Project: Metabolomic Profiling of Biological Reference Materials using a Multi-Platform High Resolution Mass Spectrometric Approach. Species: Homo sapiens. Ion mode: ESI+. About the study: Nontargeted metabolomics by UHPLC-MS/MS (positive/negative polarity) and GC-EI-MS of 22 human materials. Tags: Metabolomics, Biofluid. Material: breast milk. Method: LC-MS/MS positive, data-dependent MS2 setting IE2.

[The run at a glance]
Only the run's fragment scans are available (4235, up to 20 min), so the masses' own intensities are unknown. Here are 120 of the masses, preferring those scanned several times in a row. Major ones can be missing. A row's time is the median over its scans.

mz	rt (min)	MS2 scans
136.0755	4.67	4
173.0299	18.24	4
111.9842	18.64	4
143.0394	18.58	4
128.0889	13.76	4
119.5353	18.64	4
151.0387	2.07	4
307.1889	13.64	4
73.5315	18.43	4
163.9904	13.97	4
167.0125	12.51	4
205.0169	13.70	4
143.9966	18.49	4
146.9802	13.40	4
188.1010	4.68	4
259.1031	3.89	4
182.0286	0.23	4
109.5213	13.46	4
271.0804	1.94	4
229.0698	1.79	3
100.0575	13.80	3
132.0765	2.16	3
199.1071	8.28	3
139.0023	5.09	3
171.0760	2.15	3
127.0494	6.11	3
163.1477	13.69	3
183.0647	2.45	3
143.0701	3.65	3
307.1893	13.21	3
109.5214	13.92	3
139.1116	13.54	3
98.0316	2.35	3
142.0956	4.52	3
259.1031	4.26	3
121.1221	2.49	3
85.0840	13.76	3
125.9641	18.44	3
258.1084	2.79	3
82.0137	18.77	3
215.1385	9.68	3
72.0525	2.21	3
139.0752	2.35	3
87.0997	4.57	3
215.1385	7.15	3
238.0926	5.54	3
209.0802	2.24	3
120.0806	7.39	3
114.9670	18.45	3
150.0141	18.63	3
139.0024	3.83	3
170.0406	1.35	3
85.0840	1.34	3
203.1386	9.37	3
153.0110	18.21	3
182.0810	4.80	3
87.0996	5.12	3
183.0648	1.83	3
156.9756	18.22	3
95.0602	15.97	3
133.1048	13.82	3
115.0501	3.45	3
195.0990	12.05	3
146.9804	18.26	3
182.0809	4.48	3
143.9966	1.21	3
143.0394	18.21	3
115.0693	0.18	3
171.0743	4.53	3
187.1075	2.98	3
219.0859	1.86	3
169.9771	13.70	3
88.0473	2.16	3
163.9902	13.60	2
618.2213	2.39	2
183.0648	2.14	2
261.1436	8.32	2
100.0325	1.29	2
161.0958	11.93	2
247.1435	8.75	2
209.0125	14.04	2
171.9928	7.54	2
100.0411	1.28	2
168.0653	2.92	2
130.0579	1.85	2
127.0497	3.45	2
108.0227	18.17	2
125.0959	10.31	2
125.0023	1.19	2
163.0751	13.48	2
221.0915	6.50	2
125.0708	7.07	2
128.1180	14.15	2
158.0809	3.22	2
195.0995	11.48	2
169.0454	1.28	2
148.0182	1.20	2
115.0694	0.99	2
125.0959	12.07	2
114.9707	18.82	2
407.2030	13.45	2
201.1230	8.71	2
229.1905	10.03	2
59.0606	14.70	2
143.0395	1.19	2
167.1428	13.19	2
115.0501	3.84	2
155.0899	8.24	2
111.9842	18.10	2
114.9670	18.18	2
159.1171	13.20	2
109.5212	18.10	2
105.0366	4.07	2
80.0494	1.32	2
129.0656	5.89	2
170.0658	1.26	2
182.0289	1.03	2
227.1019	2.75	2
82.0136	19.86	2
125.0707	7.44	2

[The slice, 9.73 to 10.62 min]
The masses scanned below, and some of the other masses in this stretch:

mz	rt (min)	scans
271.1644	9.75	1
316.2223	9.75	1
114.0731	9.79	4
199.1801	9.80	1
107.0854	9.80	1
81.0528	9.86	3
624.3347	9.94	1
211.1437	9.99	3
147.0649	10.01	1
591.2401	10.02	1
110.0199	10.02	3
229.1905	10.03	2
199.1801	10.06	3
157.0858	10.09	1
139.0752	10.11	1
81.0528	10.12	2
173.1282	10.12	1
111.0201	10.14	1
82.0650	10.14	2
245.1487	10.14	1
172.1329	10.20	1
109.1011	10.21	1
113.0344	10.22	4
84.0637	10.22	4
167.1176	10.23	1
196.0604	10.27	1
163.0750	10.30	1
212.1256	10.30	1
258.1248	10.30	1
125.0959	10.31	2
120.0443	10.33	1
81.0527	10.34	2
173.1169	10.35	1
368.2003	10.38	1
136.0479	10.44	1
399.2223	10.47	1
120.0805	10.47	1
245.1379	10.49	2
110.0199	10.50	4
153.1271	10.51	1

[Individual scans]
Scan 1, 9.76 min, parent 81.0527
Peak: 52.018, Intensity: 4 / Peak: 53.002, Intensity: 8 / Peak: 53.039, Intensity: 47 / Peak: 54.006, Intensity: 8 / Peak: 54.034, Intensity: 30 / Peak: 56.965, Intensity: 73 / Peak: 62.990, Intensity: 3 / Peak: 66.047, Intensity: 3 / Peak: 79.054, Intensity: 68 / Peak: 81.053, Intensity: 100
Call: Unassigned.

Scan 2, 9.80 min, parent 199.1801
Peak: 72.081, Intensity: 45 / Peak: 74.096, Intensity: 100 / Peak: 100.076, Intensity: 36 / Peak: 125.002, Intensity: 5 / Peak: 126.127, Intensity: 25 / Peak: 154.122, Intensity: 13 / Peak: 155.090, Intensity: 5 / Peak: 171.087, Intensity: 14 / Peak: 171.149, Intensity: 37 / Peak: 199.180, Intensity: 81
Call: Likely formula C11H22N2O ([M+H]+, ion C11H23N2O+). (p = 0.91). Class: Organic carbonic acids and derivatives.
Assigned peaks: 72.081: C4H10N+ | 74.096: C4H12N+ | 100.076: C5H10NO+ (C6H13N lost) | 126.127: C8H16N+ (C3H7NO lost) | 154.122: C9H16NO+ (C2H7N lost) | 171.149: C9H19N2O+ (C2H4 lost) | 199.180: precursor
Possible structures for C11H22N2O [M+H]+ (probability): 3-cyclohexyl-1,1-diethylurea, CCN(CC)C(=O)NC1CCCCC1 39% | not listed 61%

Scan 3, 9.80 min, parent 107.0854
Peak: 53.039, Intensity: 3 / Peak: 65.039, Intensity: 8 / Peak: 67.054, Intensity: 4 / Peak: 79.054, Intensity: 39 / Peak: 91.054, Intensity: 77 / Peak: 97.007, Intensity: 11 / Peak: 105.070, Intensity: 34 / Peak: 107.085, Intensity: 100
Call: Ion formula C8H11+; adduct and structure open. (p = 1.00).
Assigned peaks: 65.039: C5H5+ (C3H6 lost) | 67.054: C5H7+ (C3H4 lost) | 79.054: C6H7+ (C2H4 lost) | 91.054: C7H7+ (CH4 lost) | 107.085: precursor

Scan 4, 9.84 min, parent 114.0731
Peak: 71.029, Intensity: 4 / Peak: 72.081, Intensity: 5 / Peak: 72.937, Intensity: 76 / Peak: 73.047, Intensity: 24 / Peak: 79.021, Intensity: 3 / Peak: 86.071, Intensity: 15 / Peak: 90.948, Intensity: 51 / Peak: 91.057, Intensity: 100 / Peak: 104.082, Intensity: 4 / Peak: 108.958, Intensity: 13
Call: Not annotated.

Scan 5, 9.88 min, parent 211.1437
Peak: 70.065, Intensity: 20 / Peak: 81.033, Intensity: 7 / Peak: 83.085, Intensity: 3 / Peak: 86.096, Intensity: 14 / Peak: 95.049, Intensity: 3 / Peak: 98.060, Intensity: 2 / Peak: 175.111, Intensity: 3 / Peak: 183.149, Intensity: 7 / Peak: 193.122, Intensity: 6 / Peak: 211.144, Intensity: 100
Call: [M+H]+ of C11H18N2O2. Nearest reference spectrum Cyclo(proline-leucine), CC(C)CC1NC(=O)C2CCCN2C1=O; the fit is partial, so an isomer is as likely. Class: Organic acids and derivatives > Carboxylic acids and derivatives.
Assigned peaks: 70.065: C4H8N+ | 86.096: C5H12N+ | 98.060: C5H8NO+ | 183.149: C10H19N2O+ (CO lost) | 211.144: precursor

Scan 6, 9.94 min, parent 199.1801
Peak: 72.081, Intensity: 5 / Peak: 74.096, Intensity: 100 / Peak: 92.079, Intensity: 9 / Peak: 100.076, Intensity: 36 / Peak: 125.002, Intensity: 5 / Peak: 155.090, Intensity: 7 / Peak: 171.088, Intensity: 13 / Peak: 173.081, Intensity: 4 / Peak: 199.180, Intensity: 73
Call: Likely formula C11H22N2O ([M+H]+, ion C11H23N2O+). (p = 0.97). Class: Organic carbonic acids and derivatives.
Assigned peaks: 72.081: C4H10N+ | 74.096: C4H12N+ | 100.076: C5H10NO+ (C6H13N lost) | 199.180: precursor
Possible structures for C11H22N2O [M+H]+ (probability): 3-cyclohexyl-1,1-diethylurea, CCN(CC)C(=O)NC1CCCCC1 20% | 3-(cyclopentylmethyl)-1,1-diethylurea, CCN(CC)C(=O)NCC1CCCC1 4% | not listed 76%

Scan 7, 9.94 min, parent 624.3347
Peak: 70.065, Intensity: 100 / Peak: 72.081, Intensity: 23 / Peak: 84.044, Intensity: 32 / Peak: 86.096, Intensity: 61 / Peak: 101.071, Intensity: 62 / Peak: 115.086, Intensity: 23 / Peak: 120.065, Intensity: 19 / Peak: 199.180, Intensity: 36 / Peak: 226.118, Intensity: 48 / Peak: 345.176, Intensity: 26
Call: Ion formula probably C28H46N7O9+. (p = 0.50).
Assigned peaks: 70.065: C4H8N+ | 72.081: C4H10N+ | 84.044: C4H6NO+ | 86.096: C5H12N+ | 101.071: C4H9N2O+ | 115.086: C5H11N2O+ | 120.065: C4H10NO3+ | 199.180: C11H23N2O+ | 226.118: C10H16N3O3+ | 345.176: C14H25N4O6+

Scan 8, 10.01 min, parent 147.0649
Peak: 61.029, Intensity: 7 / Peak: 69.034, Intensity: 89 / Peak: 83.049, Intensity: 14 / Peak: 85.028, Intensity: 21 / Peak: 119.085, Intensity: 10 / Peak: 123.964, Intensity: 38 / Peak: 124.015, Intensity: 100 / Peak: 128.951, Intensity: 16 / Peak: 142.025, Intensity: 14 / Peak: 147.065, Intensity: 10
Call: Ion formula C6H11O4+; adduct and structure open. Some main peaks are unassigned, so the spectrum may be mixed.

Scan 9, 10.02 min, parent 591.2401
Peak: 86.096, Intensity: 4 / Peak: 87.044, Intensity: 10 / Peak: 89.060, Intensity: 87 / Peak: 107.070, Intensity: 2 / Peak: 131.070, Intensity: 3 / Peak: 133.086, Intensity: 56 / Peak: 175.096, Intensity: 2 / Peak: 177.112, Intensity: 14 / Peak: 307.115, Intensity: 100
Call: Fragments with one fitting formula: 133.086 C6H13O3+, 89.060 C4H9O2+, 87.044 C4H7O2+.

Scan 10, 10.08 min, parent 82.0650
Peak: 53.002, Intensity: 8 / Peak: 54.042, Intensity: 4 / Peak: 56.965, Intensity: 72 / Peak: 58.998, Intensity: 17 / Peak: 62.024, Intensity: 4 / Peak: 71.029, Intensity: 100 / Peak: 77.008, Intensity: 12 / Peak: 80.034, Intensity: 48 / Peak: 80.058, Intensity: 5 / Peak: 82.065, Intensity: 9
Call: Ion formula C5H8N+; adduct and structure open. This ion alone may not settle the call. Some main peaks are unassigned, so the spectrum may be mixed.

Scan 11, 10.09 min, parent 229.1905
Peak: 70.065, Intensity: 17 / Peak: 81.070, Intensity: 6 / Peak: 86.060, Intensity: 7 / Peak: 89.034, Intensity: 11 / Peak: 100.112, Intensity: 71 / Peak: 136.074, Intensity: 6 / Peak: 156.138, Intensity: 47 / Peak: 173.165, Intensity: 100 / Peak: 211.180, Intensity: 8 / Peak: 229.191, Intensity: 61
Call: [M+H]+ of C12H24N2O2, probably N-[6-(propanoylamino)hexyl]propanamide, CCC(=O)NCCCCCCNC(=O)CC. (p = 0.73). Class: Carboxylic acids and derivatives.
Assigned peaks: 70.065: C4H8N+ | 81.070: C6H9+ | 86.060: C4H8NO+ (piece *CNC(=O)CC) | 89.034: C2H5N2O2+ | 100.112: C6H14N+ | 156.138: C9H18NO+ (piece *CCCCCCNC(=O)CC) | 173.165: C9H21N2O+ (piece *NCCCCCCNC(=O)CC) | 211.180: C12H23N2O+ (H2O lost) | 229.191: precursor
Possible structures for C12H24N2O2 [M+H]+ (probability): N-[6-(propanoylamino)hexyl]propanamide, CCC(=O)NCCCCCCNC(=O)CC 73% | not listed 27%

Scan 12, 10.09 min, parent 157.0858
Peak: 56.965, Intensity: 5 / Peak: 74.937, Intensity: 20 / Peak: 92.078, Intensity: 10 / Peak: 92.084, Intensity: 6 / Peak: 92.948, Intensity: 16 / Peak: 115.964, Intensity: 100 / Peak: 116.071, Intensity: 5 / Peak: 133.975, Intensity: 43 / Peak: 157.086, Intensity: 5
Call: Likely inorganic or metal-containing ion. (p = 0.80)

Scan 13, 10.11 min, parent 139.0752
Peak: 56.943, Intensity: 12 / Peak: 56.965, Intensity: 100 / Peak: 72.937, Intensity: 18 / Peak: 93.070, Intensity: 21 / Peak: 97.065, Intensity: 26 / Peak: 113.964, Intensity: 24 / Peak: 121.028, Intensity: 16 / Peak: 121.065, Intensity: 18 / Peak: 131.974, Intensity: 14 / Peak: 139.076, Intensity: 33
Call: Ion formula C8H11O2+; adduct and structure open. A better scan would help confirm this. Some main peaks are unassigned, so the spectrum may be mixed.

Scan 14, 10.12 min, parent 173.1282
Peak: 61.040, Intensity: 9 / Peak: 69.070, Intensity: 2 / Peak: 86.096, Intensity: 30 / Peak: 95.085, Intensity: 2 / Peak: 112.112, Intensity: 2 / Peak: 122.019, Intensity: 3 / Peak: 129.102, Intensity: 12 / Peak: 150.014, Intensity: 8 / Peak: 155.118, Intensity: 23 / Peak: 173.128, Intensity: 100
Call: Likely formula C8H16N2O2 ([M+H]+, ion C8H17N2O2+). (p = 0.74).
Assigned peaks: 69.070: C5H9+ | 86.096: C5H12N+ (C3H5NO2 lost) | 95.085: C7H11+ (CH6N2O2 lost) | 112.112: C7H14N+ (CH3NO2 lost) | 129.102: C6H13N2O+ (C2H4O lost) | 155.118: C8H15N2O+ (H2O lost) | 173.128: precursor

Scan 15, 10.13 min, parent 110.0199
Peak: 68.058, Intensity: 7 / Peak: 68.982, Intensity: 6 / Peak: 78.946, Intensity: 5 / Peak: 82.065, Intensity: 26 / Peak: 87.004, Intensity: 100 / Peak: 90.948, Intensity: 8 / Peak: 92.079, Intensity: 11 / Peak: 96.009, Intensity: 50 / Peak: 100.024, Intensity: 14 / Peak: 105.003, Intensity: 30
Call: Likely inorganic or metal-containing ion. A better scan would help confirm this. (p = 0.90)

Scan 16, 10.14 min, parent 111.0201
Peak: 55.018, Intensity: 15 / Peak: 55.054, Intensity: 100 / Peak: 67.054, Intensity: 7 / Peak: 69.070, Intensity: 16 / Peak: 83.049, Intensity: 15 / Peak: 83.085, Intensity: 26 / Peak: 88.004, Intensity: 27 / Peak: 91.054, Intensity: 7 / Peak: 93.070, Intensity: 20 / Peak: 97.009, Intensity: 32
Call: Ion formula probably C4H8KO+. This ion alone may not settle the call.

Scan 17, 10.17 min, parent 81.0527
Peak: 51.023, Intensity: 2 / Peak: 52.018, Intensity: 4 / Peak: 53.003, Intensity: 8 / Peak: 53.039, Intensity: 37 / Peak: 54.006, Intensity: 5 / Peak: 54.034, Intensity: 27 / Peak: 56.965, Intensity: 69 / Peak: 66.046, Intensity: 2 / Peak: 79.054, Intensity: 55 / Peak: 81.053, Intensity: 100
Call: No annotation.

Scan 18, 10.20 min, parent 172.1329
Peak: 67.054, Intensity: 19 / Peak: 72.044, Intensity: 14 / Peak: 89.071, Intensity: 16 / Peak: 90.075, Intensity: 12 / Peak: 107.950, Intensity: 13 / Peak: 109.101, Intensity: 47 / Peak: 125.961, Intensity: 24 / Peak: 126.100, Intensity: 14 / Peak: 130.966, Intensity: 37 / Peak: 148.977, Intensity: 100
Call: Likely formula C9H14O2 ([M+NH4]+, ion C9H18NO2+). Some main peaks are unassigned, so the spectrum may be mixed.

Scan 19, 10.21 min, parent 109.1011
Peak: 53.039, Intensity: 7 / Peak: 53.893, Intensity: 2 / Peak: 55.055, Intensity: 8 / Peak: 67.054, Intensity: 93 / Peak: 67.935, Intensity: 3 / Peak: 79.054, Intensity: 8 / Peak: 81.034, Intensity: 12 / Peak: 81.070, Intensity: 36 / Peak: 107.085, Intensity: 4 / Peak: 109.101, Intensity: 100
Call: Ion formula C8H13+; adduct and structure open. (p = 1.00).
Assigned peaks: 53.039: C4H5+ (C4H8 lost) | 55.055: C4H7+ (C4H6 lost) | 67.054: C5H7+ (C3H6 lost) | 79.054: C6H7+ (C2H6 lost) | 81.070: C6H9+ (C2H4 lost) | 109.101: precursor

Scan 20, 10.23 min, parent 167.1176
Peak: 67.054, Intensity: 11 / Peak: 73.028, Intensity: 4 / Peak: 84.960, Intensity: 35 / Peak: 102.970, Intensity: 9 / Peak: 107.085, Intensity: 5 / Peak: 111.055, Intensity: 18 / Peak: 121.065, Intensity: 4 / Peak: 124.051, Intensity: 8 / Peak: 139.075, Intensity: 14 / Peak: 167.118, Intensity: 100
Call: Ion formula probably C9H15N2O+.

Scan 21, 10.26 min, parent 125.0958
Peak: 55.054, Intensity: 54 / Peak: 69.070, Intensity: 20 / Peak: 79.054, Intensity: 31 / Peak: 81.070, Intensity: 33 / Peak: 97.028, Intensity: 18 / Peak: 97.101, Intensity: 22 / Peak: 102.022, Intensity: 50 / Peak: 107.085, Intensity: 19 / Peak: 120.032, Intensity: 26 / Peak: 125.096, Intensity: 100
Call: Ion formula C8H13O+; adduct and structure open. (p = 1.00).
Assigned peaks: 55.054: C4H7+ (C4H6O lost) | 69.070: C5H9+ (C3H4O lost) | 79.054: C6H7+ (C2H6O lost) | 81.070: C6H9+ (C2H4O lost) | 97.101: C7H13+ (CO lost) | 107.085: C8H11+ (H2O lost) | 125.096: precursor

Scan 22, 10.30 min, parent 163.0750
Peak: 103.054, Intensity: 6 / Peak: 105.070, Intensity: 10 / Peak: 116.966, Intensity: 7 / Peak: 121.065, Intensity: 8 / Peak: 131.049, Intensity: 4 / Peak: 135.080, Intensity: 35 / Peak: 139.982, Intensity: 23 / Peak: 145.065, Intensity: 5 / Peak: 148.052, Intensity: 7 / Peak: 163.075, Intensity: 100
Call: Ion formula C10H11O2+; adduct and structure open. (p = 1.00).
Assigned peaks: 103.054: C8H7+ (C2H4O2 lost) | 105.070: C8H9+ (C2H2O2 lost) | 121.065: C8H9O+ (C2H2O lost) | 131.049: C9H7O+ (CH4O lost) | 135.080: C9H11O+ (CO lost) | 145.065: C10H9O+ (H2O lost) | 148.052: C9H8O2+• | 163.075: precursor

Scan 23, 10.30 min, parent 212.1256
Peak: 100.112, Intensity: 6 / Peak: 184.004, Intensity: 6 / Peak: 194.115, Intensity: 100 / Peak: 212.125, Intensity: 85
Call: Ion formula probably C9H19NNaO3+. (p = 0.88).
Assigned peaks: 100.112: C6H14N+ | 194.115: C9H17NNaO2+ (H2O lost) | 212.125: precursor

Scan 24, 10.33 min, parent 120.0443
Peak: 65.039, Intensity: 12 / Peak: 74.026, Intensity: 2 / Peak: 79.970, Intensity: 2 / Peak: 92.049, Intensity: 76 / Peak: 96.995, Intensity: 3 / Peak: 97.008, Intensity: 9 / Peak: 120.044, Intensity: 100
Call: [M+H-H2O]+ of C7H7NO2; best candidate, uncertain: 2-Aminobenzoic acid, Nc1ccccc1C(=O)O. (p = 0.61).
Assigned peaks: 65.039: C5H5+ (C2HNO lost) | 92.049: C6H6N+ (CO lost) | 120.044: precursor
Possible structures for C7H7NO2 [M+H-H2O]+ (probability): 2-Aminobenzoic acid, Nc1ccccc1C(=O)O 61% | not listed 39%

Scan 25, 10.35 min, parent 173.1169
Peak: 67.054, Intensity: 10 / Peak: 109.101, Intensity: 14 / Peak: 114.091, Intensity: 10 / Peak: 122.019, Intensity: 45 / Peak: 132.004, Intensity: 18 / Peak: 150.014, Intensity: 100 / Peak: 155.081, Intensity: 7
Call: Ion formula probably C9H17O3+. This ion alone may not settle the call. Some main peaks are unassigned, so the spectrum may be mixed.

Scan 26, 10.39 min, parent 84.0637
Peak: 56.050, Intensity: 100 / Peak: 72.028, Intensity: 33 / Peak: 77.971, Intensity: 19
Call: Likely formula C4H6N2 ([M+H]+, ion C4H7N2+). What was isolated is the M+1 isotope of that ion. (p = 0.75)

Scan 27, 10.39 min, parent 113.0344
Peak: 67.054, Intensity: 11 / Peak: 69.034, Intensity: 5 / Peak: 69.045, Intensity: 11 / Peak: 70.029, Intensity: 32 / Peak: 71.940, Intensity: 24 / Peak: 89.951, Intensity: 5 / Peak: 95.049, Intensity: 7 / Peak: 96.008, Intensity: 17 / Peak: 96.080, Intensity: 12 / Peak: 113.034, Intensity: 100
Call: [M+H]+ of C4H4N2O2; best candidate, uncertain: Uracil, O=c1cc[nH]c(=O)[nH]1.

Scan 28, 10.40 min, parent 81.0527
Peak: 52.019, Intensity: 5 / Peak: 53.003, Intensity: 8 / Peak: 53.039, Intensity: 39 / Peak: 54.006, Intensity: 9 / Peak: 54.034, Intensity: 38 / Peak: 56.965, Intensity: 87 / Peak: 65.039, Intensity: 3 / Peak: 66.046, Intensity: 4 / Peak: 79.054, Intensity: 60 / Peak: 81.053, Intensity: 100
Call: No annotation.

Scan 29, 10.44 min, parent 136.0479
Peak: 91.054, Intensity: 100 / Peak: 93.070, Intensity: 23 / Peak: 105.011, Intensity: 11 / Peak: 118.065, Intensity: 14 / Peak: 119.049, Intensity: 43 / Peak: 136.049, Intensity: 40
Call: Not annotated.

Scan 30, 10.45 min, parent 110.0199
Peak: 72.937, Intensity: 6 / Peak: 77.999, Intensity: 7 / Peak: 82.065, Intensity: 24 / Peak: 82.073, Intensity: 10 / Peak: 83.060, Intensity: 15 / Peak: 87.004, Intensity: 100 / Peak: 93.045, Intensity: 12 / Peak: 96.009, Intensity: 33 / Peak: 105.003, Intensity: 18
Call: Likely inorganic or metal-containing ion. A better scan would help confirm this. (p = 0.90)

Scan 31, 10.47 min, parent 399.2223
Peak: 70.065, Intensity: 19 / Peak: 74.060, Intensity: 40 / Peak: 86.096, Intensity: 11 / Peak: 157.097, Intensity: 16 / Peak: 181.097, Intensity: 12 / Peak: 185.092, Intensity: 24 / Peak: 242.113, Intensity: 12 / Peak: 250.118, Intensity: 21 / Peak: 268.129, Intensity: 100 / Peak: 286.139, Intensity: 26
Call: Likely formula C18H30N4O6 ([M+H]+, ion C18H31N4O6+). (p = 0.72).
Assigned peaks: 70.065: C4H8N+ | 74.060: C3H8NO+ | 86.096: C5H12N+ | 157.097: C7H13N2O2+ | 181.097: C9H13N2O2+ | 185.092: C8H13N2O3+ | 242.113: C10H16N3O4+ | 250.118: C12H16N3O3+ | 268.129: C12H18N3O4+ | 286.139: C12H20N3O5+

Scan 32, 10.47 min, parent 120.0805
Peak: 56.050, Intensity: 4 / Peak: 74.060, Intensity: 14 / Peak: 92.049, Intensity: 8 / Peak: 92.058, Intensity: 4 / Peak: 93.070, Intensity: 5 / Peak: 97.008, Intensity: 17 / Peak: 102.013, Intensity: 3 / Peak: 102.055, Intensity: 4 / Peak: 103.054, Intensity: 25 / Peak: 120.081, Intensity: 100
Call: Ion formula C8H10N+; adduct and structure open. A better scan would help confirm this.

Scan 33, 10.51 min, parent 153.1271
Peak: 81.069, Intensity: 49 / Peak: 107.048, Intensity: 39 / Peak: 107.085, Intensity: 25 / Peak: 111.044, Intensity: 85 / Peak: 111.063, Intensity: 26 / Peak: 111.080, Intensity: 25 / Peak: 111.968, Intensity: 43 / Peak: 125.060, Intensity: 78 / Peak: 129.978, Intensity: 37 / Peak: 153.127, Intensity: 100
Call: Ion formula C10H17O+; adduct and structure open.

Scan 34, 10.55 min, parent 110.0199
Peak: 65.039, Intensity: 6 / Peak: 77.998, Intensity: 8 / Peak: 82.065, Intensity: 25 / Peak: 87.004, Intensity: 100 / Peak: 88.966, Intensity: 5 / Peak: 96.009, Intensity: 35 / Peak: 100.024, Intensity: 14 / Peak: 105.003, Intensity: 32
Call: Likely inorganic or metal-containing ion. A better scan would help confirm this. (p = 0.90)

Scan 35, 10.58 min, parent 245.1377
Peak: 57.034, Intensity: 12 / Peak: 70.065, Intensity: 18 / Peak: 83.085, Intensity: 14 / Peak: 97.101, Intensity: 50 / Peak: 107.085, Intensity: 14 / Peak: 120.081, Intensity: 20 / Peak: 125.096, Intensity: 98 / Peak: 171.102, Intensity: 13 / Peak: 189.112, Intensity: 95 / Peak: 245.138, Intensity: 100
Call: Neutral losses: C6H10O5 to 83.085. Fragments with one fitting formula: 171.102 C9H15O3+, 125.096 C8H13O+, 120.081 C8H10N+, 107.085 C8H11+, 97.101 C7H13+, 83.085 C6H11+, 70.065 C4H8N+, 57.034 C3H5O+.

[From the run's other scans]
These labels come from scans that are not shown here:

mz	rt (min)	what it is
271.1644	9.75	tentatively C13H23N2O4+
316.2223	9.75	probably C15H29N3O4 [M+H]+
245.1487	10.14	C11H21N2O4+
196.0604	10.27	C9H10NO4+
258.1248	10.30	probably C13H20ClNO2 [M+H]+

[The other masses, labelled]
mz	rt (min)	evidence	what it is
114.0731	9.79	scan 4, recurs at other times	unassigned (perhaps background, or a peak's tail)
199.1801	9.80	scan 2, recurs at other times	probably C11H22N2O [M+H]+ (perhaps background, or a peak's tail)
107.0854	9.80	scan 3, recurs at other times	C8H11+ (perhaps background, or a peak's tail)
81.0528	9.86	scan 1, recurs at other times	unassigned (perhaps background, or a peak's tail)
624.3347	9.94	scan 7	tentatively C28H46N7O9+
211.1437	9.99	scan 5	tentatively Cyclo(proline-leucine) or an isomer, C11H18N2O2 [M+H]+
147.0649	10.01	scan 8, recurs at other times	probably C6H11O4+ (the spectrum may be mixed) (perhaps background, or a peak's tail)
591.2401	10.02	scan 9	unassigned
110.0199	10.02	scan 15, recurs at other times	probably an inorganic or metal-containing ion (perhaps background, or a peak's tail)
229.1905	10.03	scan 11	likely N-[6-(propanoylamino)hexyl]propanamide, C12H24N2O2 [M+H]+
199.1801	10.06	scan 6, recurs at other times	probably C11H22N2O [M+H]+ (perhaps background, or a peak's tail)
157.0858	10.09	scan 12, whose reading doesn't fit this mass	unassigned
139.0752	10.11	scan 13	probably C8H11O2+ (the spectrum may be mixed)
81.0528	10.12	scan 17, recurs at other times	unassigned (perhaps background, or a peak's tail)
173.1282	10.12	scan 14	probably C8H16N2O2 [M+H]+
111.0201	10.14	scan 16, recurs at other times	tentatively C4H8KO+ (perhaps background, or a peak's tail)
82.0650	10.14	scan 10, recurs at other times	probably C5H8N+ (the spectrum may be mixed) (perhaps background, or a peak's tail)
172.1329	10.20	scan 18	probably C9H14O2 [M+NH4]+ (the spectrum may be mixed)
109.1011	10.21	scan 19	C8H13+
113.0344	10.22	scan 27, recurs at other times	tentatively Uracil, C4H4N2O2 [M+H]+ (perhaps background, or a peak's tail)
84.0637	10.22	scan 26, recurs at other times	perhaps an isotope peak of C4H7N2+ (perhaps background, or a peak's tail)
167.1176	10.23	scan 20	tentatively C9H15N2O+
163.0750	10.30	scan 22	C10H11O2+
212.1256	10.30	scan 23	tentatively C9H19NNaO3+
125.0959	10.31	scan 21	C8H13O+
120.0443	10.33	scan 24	tentatively 2-Aminobenzoic acid, C7H7NO2 [M+H-H2O]+
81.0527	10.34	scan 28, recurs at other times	unassigned (perhaps background, or a peak's tail)
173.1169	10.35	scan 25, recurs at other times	tentatively C9H17O3+ (the spectrum may be mixed) (perhaps background, or a peak's tail)
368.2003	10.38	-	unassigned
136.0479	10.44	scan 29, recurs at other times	unassigned (perhaps background, or a peak's tail)
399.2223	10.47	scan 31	probably C18H30N4O6 [M+H]+
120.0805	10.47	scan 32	probably C8H10N+
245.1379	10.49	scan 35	unassigned
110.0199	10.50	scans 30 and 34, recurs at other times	probably an inorganic or metal-containing ion (perhaps background, or a peak's tail)
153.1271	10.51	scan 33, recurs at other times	probably C10H17O+ (perhaps background, or a peak's tail)